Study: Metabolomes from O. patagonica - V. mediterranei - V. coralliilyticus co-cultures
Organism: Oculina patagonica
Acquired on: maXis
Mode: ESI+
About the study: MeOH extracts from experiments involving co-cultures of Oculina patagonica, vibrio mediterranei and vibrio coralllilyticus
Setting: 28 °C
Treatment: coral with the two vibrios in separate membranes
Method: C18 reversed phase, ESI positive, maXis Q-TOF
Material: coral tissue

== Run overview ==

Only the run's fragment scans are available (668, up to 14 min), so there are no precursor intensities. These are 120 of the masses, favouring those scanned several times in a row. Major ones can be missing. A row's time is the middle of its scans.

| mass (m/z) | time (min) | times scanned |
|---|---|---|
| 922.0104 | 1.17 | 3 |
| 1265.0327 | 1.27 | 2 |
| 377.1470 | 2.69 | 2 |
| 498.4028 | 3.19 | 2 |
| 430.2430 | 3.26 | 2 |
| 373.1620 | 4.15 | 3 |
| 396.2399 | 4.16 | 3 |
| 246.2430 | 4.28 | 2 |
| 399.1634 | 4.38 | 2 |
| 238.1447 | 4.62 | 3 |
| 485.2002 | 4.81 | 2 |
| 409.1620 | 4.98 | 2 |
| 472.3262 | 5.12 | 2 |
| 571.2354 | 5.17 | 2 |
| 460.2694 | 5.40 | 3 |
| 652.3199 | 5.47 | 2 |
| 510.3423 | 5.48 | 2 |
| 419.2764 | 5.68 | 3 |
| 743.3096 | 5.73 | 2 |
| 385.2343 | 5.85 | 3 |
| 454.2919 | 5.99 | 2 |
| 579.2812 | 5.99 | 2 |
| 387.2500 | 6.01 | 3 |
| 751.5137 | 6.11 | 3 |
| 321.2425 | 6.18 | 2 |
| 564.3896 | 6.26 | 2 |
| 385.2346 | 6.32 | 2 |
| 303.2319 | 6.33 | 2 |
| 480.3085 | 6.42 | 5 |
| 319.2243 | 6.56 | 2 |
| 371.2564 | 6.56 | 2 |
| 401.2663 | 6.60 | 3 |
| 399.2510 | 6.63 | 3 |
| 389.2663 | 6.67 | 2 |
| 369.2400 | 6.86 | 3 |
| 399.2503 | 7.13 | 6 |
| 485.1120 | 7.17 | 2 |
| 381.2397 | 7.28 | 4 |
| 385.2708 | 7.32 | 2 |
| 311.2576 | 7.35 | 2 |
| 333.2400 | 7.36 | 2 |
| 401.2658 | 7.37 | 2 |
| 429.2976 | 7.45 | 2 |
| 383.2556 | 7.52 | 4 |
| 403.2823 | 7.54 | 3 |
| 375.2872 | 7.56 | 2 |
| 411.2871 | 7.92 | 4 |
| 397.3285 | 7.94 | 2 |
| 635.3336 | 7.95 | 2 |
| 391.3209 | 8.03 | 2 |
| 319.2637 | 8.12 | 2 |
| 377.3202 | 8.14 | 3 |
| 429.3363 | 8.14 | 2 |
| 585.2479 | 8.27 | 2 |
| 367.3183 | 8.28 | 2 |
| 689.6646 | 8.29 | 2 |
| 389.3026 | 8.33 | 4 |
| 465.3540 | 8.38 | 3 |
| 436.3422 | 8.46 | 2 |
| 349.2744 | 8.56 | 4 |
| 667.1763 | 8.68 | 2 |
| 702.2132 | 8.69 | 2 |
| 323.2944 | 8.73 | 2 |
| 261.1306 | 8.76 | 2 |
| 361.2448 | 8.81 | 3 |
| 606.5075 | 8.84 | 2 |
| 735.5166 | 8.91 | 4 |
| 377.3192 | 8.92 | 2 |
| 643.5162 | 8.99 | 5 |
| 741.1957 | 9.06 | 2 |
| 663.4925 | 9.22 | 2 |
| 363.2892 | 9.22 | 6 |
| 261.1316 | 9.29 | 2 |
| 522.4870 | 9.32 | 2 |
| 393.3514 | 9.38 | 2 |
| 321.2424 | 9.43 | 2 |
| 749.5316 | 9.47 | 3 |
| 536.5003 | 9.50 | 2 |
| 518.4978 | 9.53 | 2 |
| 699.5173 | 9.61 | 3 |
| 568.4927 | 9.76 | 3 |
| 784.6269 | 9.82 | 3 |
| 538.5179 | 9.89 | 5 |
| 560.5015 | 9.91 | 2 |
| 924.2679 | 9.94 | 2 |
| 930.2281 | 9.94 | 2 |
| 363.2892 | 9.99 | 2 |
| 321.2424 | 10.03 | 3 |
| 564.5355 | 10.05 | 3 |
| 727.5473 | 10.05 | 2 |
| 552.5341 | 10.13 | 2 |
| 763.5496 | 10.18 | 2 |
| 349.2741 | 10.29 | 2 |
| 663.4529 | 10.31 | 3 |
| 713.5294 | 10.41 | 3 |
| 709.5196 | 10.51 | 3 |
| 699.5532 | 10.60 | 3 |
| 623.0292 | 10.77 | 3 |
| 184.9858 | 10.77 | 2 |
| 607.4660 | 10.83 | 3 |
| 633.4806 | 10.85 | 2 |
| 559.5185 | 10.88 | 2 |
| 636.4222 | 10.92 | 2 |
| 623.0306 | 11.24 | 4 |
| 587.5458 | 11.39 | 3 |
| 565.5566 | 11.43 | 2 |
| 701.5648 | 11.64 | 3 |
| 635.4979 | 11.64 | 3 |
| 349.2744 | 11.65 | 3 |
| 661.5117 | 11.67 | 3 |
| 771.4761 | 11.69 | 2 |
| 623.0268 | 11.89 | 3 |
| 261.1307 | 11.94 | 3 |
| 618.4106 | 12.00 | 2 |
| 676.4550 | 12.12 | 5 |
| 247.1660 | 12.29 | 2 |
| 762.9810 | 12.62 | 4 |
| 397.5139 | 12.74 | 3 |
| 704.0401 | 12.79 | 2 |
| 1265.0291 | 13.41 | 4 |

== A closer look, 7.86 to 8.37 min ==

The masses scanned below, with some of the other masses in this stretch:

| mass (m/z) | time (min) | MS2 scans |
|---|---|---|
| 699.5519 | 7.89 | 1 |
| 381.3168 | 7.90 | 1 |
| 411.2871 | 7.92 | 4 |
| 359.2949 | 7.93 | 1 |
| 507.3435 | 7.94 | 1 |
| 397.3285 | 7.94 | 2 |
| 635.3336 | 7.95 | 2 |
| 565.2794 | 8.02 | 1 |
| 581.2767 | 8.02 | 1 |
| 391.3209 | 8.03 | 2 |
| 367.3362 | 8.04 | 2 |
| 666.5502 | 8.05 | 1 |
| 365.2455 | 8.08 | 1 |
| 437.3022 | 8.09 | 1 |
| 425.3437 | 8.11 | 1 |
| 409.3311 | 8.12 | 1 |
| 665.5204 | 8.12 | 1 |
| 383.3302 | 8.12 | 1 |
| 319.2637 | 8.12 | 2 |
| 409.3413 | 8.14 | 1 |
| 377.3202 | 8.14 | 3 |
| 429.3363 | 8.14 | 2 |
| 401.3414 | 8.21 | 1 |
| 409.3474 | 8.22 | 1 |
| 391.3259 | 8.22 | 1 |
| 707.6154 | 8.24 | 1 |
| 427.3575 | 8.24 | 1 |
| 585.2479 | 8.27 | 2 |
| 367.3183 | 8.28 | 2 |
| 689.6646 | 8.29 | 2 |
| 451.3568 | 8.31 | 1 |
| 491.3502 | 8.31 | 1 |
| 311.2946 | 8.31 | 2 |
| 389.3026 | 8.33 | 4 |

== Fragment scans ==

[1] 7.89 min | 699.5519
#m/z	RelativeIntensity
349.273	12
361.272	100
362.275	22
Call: Composition C42H76NaO6+; not identified further.

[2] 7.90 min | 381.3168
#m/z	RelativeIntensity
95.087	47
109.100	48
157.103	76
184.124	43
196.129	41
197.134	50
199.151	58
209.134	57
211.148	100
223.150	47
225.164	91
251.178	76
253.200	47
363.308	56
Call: Neutral losses: H2O to 363.308. Ion formula probably C27H41O+. A better scan would help confirm this.

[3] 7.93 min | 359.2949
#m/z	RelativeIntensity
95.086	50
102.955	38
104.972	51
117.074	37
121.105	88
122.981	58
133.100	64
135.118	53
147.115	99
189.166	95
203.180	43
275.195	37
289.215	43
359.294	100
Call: Fragments: 289.215 C19H29O2+, 203.180 C15H23+, 135.118 C10H15+, 95.086 C7H11+. Composition C24H39O2+; not identified further. Some main peaks are unassigned, so the spectrum may be mixed.

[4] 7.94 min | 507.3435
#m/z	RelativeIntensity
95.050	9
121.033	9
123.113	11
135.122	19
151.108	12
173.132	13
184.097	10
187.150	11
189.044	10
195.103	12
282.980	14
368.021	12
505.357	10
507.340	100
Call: Fragments with one fitting formula: 95.050 C6H7O+. Formula: undetermined. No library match.

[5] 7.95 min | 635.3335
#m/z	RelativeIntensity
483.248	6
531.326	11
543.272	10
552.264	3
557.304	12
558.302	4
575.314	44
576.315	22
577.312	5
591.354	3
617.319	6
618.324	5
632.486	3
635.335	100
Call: Neutral losses: C2H4O2 to 575.314. Tentative formulas, best first: C36H47N2O8+, score 0.39. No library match.

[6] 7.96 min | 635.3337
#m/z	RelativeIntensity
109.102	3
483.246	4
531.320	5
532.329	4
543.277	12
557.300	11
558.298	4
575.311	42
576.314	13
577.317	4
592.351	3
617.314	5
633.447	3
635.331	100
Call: Neutral losses: C2H4O2 to 575.311. Fragments with one fitting formula: 109.102 C8H13+. Formula: undetermined. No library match.

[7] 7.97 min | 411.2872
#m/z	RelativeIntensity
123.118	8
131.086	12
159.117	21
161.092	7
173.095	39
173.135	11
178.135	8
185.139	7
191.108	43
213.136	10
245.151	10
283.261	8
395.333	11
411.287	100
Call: Fragments with one fitting formula: 159.117 C12H15+, 131.086 C10H11+, 123.118 C9H15+. Formula: undetermined. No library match.

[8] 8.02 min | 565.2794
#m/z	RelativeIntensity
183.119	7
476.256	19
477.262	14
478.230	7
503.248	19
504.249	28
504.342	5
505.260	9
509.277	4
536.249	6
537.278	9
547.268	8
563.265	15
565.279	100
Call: Neutral losses: H2O to 547.268, C2H4O2 to 505.260. Formula: undetermined. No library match.

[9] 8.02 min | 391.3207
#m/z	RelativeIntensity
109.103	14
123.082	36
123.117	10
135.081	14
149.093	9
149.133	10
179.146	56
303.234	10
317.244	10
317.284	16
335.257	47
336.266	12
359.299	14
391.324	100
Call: Neutral losses: C4H8 to 335.257. Fragments with one fitting formula: 149.133 C11H17+, 123.117 C9H15+, 109.103 C8H13+. Formula: undetermined. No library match.

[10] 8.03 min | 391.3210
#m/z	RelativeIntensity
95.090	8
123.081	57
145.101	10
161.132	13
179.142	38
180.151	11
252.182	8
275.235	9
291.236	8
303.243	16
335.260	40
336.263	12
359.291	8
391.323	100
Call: Neutral losses: C4H8 to 335.260. Assigned ions: 335.260 C21H35O3+, 179.142 C12H19O+, 123.081 C8H11O+. Ion formula probably C25H43O3+.
Structure candidates for C25H42O3 [M+H]+, most likely first: CCCCCCCCCCCCCCCc1cc(O)c(CC=C(C)C)c(=O)o1: 20%; something else: 80%

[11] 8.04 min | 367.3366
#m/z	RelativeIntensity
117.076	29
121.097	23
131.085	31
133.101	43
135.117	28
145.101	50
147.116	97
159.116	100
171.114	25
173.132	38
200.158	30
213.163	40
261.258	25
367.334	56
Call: Composition C27H43+; not identified further. Likely class: Steroids and steroid derivatives.

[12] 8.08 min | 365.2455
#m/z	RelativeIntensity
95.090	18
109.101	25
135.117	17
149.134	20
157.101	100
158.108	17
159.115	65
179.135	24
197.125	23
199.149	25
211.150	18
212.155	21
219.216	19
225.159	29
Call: Fragments with one fitting formula: 149.134 C11H17+, 135.117 C10H15+. Formula: undetermined. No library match.

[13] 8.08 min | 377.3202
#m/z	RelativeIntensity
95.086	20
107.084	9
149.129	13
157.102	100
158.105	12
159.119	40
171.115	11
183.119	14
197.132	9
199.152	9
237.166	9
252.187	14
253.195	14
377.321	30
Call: Composition C28H41+; not identified further. A better scan would help confirm this.

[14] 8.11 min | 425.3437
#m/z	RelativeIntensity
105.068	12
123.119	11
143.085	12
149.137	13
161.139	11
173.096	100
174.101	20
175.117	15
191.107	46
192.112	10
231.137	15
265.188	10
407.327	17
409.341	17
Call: Ion formula probably C29H45O2+. A better scan would help confirm this.

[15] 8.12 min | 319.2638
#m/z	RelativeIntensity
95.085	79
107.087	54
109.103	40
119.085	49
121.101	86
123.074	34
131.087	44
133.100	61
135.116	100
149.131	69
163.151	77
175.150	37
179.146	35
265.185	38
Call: Composition C21H35O2+; not identified further.

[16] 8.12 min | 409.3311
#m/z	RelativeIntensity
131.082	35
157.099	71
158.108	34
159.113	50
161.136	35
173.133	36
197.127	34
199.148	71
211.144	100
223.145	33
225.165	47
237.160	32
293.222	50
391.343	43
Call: Fragments with one fitting formula: 173.133 C13H17+. Formula: undetermined. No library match.

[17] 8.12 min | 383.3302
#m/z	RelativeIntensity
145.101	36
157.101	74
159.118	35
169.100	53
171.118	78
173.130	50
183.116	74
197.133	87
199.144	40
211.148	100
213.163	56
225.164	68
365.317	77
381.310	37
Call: Ion formula probably C27H43O+.

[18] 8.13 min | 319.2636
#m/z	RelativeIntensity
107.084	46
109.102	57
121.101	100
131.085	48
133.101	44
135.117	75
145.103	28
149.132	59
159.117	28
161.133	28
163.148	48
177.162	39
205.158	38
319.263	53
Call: Assigned product ions: 163.148 C12H19+, 149.132 C11H17+, 135.117 C10H15+, 131.085 C10H11+, 121.101 C9H13+, 109.102 C8H13+. Ion C21H35O2+, likely [M+H]+ of C21H34O2; structure open.

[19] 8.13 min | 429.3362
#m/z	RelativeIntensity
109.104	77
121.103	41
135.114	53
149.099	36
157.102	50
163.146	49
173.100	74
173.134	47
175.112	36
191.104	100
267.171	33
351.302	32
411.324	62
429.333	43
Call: Peaks explained: 411.324 C28H43O2+, 157.102 C12H13+. Composition C28H45O3+; not identified further. Some main peaks are unassigned, so the spectrum may be mixed.

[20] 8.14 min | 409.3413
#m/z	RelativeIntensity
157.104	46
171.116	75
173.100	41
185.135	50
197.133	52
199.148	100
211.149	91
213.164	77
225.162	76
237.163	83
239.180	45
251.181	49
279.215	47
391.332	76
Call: Neutral losses: H2O to 391.332. Formula: undetermined. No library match.

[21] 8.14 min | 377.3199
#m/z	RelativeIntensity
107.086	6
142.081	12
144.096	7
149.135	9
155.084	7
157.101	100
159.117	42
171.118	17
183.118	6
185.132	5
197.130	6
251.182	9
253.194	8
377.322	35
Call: Assigned ions: 159.117 C12H15+, 157.101 C12H13+. Ion formula probably C28H41+.

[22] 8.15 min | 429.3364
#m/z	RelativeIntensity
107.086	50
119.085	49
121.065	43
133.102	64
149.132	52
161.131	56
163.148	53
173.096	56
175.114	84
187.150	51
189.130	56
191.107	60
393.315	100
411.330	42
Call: Neutral losses: 2 H2O to 393.315. Fragments: 393.315 C28H41O+, 133.102 C10H13+. Ion C28H45O3+, likely [M+H]+ of C28H44O3; structure open.
Structure candidates for C28H44O3 [M+H]+, most likely first: Ergosterol peroxide, CC(C)C(C)C=CC(C)C1CCC2C1(C)CCC1C23C=CC2(CC(O)CCC12C)OO3: 43%; C=C(CCC(C)C1CCC2C3C(=O)C=C4CC(O)CCC4(C)C3CCC12C)C(C)(C)O: 11%; something else: 46%

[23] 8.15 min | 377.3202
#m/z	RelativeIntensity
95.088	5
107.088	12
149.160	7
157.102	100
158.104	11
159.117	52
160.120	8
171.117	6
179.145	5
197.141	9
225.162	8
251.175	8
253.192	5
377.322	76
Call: Composition C28H41+; not identified further. A better scan would help confirm this.

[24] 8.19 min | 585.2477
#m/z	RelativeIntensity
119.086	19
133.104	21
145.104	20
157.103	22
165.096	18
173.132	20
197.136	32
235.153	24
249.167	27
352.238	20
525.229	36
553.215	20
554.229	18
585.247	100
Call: Neutral losses: C2H4O2 to 525.229. Fragments with one fitting formula: 157.103 C12H13+, 119.086 C9H11+. Formula: undetermined. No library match.

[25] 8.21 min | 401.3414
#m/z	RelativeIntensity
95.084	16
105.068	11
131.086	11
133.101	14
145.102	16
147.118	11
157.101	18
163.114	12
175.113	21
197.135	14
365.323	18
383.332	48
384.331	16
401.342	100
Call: Neutral losses: H2O to 383.332, 2 H2O to 365.323. Ion C27H45O2+, likely [M+H]+ of C27H44O2; structure open.
Structure candidates for C27H44O2 [M+H]+, most likely first: 7-Oxocholesterol, CC(C)CCCC(C)C1CCC2C3C(=O)C=C4CC(O)CCC4(C)C3CCC12C: 36%; 7-Dehydrocholesterol 5,6-oxide, CC(C)CCCC(C)C1CCC2C3=CC4OC45CC(O)CCC5(C)C3CCC21C: 13%; CC(C)CCCC(C)C1CCC2C3C(=O)C4OC45CCCCC5(C)C3CCC12C: 8%; 5.alpha.Cholest-7-ene-3.beta.ol-6-one, CC(C)CCCC(C)C1CCC2C3=CC(=O)C4CC(O)CCC4(C)C3CCC21C: 6%; CC1=C(C=CC2=CCCC3(C)C2CCC3C(C)CCCC(C)C)CC(O)CC1O: 6%; something else: 31%

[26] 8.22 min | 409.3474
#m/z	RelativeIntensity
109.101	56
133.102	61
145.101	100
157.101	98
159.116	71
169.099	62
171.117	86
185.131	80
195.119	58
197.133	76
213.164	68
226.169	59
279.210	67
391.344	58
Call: Ion formula probably C29H45O+. A better scan would help confirm this.

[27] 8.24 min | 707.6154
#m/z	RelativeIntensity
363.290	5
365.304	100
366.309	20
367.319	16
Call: Composition C42H84NaO6+; not identified further.

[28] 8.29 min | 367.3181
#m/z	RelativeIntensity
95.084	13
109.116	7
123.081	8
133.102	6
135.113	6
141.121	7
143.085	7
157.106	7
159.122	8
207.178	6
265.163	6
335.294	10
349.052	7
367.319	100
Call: Neutral losses: CH4O to 335.294. Fragments with one fitting formula: 143.085 C11H11+, 133.102 C10H13+. Formula: undetermined. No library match.

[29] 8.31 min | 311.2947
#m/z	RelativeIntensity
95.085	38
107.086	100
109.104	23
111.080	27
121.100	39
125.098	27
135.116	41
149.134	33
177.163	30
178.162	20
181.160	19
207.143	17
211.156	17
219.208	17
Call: Assigned product ions: 149.134 C11H17+, 135.116 C10H15+, 121.100 C9H13+, 111.080 C7H11O+, 107.086 C8H11+, 95.085 C7H11+. Composition C20H39O2+; not identified further.

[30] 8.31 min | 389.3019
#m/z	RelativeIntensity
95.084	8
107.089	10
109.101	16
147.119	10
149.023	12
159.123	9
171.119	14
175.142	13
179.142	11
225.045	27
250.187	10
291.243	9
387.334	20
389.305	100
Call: Fragments with one fitting formula: 159.123 C6H15N4O+, 109.101 C8H13+. Formula: undetermined. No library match.

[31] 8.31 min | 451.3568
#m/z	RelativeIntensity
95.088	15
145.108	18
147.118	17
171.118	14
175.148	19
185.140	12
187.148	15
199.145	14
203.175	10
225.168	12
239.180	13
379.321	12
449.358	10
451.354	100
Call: Assigned product ions: 175.148 C13H19+, 147.118 C11H15+. Ion formula probably C31H47O2+.

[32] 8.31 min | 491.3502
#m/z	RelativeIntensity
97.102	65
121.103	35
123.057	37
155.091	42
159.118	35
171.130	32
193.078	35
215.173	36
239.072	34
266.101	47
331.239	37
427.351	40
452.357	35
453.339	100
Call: Fragments with one fitting formula: 159.118 C12H15+, 97.102 C7H13+. Formula: undetermined. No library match.

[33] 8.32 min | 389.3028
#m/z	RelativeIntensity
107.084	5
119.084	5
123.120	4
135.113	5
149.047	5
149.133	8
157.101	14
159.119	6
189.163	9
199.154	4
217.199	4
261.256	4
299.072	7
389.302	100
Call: Fragments with one fitting formula: 149.133 C11H17+. Formula: undetermined. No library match.

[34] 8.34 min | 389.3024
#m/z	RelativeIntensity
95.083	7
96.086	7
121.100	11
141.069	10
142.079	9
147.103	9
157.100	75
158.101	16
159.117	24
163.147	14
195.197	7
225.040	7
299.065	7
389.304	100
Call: Tentative formulas, best first: C23H42NaO3+, score 0.08. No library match.

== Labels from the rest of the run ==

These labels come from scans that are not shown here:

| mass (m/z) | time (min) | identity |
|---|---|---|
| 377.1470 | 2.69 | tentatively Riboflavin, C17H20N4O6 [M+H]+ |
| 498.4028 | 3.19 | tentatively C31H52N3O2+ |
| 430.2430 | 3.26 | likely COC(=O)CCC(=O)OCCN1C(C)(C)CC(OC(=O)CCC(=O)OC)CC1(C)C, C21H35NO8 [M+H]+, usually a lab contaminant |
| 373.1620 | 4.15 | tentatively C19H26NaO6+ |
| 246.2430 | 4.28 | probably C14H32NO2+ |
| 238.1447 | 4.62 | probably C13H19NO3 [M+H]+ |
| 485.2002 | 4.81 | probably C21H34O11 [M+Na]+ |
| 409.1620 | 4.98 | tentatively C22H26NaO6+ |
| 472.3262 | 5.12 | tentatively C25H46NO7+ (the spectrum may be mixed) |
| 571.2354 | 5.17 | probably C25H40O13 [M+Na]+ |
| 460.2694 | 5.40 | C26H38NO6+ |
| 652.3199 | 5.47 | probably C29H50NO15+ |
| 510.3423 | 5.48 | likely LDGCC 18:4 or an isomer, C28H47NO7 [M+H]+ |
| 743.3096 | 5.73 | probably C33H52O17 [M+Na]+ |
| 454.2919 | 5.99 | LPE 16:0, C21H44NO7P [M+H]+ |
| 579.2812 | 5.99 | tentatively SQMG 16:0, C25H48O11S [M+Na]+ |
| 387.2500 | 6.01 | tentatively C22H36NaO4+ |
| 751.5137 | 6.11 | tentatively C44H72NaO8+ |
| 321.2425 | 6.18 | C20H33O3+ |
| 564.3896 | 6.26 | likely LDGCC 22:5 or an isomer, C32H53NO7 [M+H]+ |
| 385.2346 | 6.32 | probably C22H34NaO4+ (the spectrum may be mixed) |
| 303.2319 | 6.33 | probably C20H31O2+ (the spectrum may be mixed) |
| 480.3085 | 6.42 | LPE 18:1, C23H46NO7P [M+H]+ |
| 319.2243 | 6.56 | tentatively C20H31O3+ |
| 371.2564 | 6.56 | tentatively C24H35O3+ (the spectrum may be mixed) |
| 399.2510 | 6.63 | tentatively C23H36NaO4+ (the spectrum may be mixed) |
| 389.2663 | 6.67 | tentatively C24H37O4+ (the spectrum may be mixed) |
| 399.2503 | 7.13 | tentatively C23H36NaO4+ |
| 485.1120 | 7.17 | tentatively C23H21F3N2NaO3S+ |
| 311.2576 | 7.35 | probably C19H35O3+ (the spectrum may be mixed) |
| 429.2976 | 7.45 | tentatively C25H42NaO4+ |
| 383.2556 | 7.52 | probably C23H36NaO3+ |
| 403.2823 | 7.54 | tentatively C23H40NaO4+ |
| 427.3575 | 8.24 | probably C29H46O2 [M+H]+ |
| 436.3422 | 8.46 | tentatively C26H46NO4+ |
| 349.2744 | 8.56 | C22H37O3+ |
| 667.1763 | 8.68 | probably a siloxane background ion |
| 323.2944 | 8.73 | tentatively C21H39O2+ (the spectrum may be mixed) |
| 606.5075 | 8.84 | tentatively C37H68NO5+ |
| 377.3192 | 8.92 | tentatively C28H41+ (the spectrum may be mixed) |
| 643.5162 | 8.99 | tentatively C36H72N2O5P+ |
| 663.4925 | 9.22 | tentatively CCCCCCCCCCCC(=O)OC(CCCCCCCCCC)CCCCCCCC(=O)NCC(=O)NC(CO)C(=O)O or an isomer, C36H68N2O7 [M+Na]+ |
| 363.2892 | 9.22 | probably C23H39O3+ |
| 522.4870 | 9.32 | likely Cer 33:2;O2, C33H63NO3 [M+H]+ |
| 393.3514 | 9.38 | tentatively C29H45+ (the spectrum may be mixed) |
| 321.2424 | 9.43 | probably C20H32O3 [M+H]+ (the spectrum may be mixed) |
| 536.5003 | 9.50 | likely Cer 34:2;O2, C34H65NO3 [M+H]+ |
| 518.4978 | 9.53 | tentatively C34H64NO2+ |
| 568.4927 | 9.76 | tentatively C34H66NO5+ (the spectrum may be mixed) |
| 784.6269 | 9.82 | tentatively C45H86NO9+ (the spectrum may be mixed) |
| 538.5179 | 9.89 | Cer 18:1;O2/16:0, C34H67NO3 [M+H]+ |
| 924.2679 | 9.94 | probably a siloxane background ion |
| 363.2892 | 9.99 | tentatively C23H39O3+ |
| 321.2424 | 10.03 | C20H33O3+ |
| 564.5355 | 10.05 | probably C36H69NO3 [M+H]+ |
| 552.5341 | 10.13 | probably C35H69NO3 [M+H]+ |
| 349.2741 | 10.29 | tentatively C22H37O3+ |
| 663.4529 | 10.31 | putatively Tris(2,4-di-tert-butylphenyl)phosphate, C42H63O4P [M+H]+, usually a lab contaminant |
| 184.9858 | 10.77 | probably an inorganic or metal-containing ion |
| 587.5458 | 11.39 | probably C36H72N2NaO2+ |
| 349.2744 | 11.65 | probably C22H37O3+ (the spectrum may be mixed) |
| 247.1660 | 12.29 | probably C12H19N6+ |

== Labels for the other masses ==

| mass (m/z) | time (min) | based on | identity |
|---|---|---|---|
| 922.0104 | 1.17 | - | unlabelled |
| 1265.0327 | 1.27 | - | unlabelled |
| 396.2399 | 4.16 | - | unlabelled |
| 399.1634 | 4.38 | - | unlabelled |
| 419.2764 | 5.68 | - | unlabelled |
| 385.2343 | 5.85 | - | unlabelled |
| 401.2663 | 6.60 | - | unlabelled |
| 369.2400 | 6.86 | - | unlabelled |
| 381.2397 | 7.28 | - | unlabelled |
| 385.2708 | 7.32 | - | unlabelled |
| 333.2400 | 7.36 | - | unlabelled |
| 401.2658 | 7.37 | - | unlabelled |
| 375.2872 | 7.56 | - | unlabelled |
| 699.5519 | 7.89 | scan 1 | C42H76NaO6+ |
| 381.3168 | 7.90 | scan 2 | tentatively C27H41O+ |
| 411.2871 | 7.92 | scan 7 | unlabelled |
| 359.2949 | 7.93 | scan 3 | probably C24H39O2+ (the spectrum may be mixed) |
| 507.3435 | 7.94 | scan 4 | unlabelled |
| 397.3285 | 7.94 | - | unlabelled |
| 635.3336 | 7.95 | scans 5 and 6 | unlabelled |
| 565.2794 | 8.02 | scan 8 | unlabelled |
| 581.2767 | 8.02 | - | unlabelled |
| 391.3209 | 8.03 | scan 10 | tentatively C25H43O3+ |
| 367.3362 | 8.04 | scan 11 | C27H43+ |
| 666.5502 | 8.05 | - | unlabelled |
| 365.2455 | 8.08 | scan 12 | unlabelled |
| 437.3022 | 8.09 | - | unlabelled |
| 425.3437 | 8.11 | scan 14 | tentatively C29H45O2+ |
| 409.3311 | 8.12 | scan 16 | unlabelled |
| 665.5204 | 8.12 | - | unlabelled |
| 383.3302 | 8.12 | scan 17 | tentatively C27H43O+ |
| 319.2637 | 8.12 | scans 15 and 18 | probably C21H34O2 [M+H]+ |
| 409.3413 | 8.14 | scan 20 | unlabelled |
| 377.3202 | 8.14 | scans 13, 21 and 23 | probably C28H41+ |
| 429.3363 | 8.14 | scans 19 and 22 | probably C28H44O3 [M+H]+ |
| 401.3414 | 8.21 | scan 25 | probably C27H44O2 [M+H]+ |
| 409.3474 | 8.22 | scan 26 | tentatively C29H45O+ |
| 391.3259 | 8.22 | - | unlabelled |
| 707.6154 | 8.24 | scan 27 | C42H84NaO6+ |
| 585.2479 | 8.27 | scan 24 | unlabelled |
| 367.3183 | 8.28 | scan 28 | unlabelled |
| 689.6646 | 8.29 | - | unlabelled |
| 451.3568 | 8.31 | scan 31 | tentatively C31H47O2+ |
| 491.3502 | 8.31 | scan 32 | unlabelled |
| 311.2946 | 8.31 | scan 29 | C20H39O2+ |
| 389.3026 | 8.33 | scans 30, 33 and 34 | unlabelled |
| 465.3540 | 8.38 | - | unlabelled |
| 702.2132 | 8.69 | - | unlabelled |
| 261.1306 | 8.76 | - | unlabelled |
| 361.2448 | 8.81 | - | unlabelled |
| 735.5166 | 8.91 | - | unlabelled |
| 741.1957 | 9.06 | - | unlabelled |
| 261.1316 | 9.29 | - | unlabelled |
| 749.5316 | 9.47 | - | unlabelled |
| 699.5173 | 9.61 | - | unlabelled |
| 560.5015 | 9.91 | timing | probably [M+Na]+ of the molecule that gives 538.5179 (Cer 18:1;O2/16:0) |
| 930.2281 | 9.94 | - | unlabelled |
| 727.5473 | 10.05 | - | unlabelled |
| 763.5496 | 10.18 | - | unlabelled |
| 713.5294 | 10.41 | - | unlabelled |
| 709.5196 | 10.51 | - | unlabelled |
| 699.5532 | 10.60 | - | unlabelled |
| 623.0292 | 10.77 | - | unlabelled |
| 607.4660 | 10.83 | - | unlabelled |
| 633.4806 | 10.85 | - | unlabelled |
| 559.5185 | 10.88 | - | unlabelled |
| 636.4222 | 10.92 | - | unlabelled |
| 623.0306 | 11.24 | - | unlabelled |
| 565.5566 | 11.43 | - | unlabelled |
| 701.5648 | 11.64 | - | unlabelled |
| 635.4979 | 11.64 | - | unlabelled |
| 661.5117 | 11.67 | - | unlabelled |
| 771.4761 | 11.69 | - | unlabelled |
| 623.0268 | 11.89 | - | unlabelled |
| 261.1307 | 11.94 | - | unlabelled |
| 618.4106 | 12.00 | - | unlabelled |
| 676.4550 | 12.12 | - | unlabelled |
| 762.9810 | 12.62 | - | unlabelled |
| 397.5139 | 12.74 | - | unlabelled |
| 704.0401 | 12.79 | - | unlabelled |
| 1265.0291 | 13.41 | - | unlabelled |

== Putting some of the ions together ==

- At 9.89 min, 2 masses probably come from one molecule, Cer 18:1;O2/16:0 (C34H67NO3): 538.5179 [M+H]+ and 560.5015 [M+Na]+.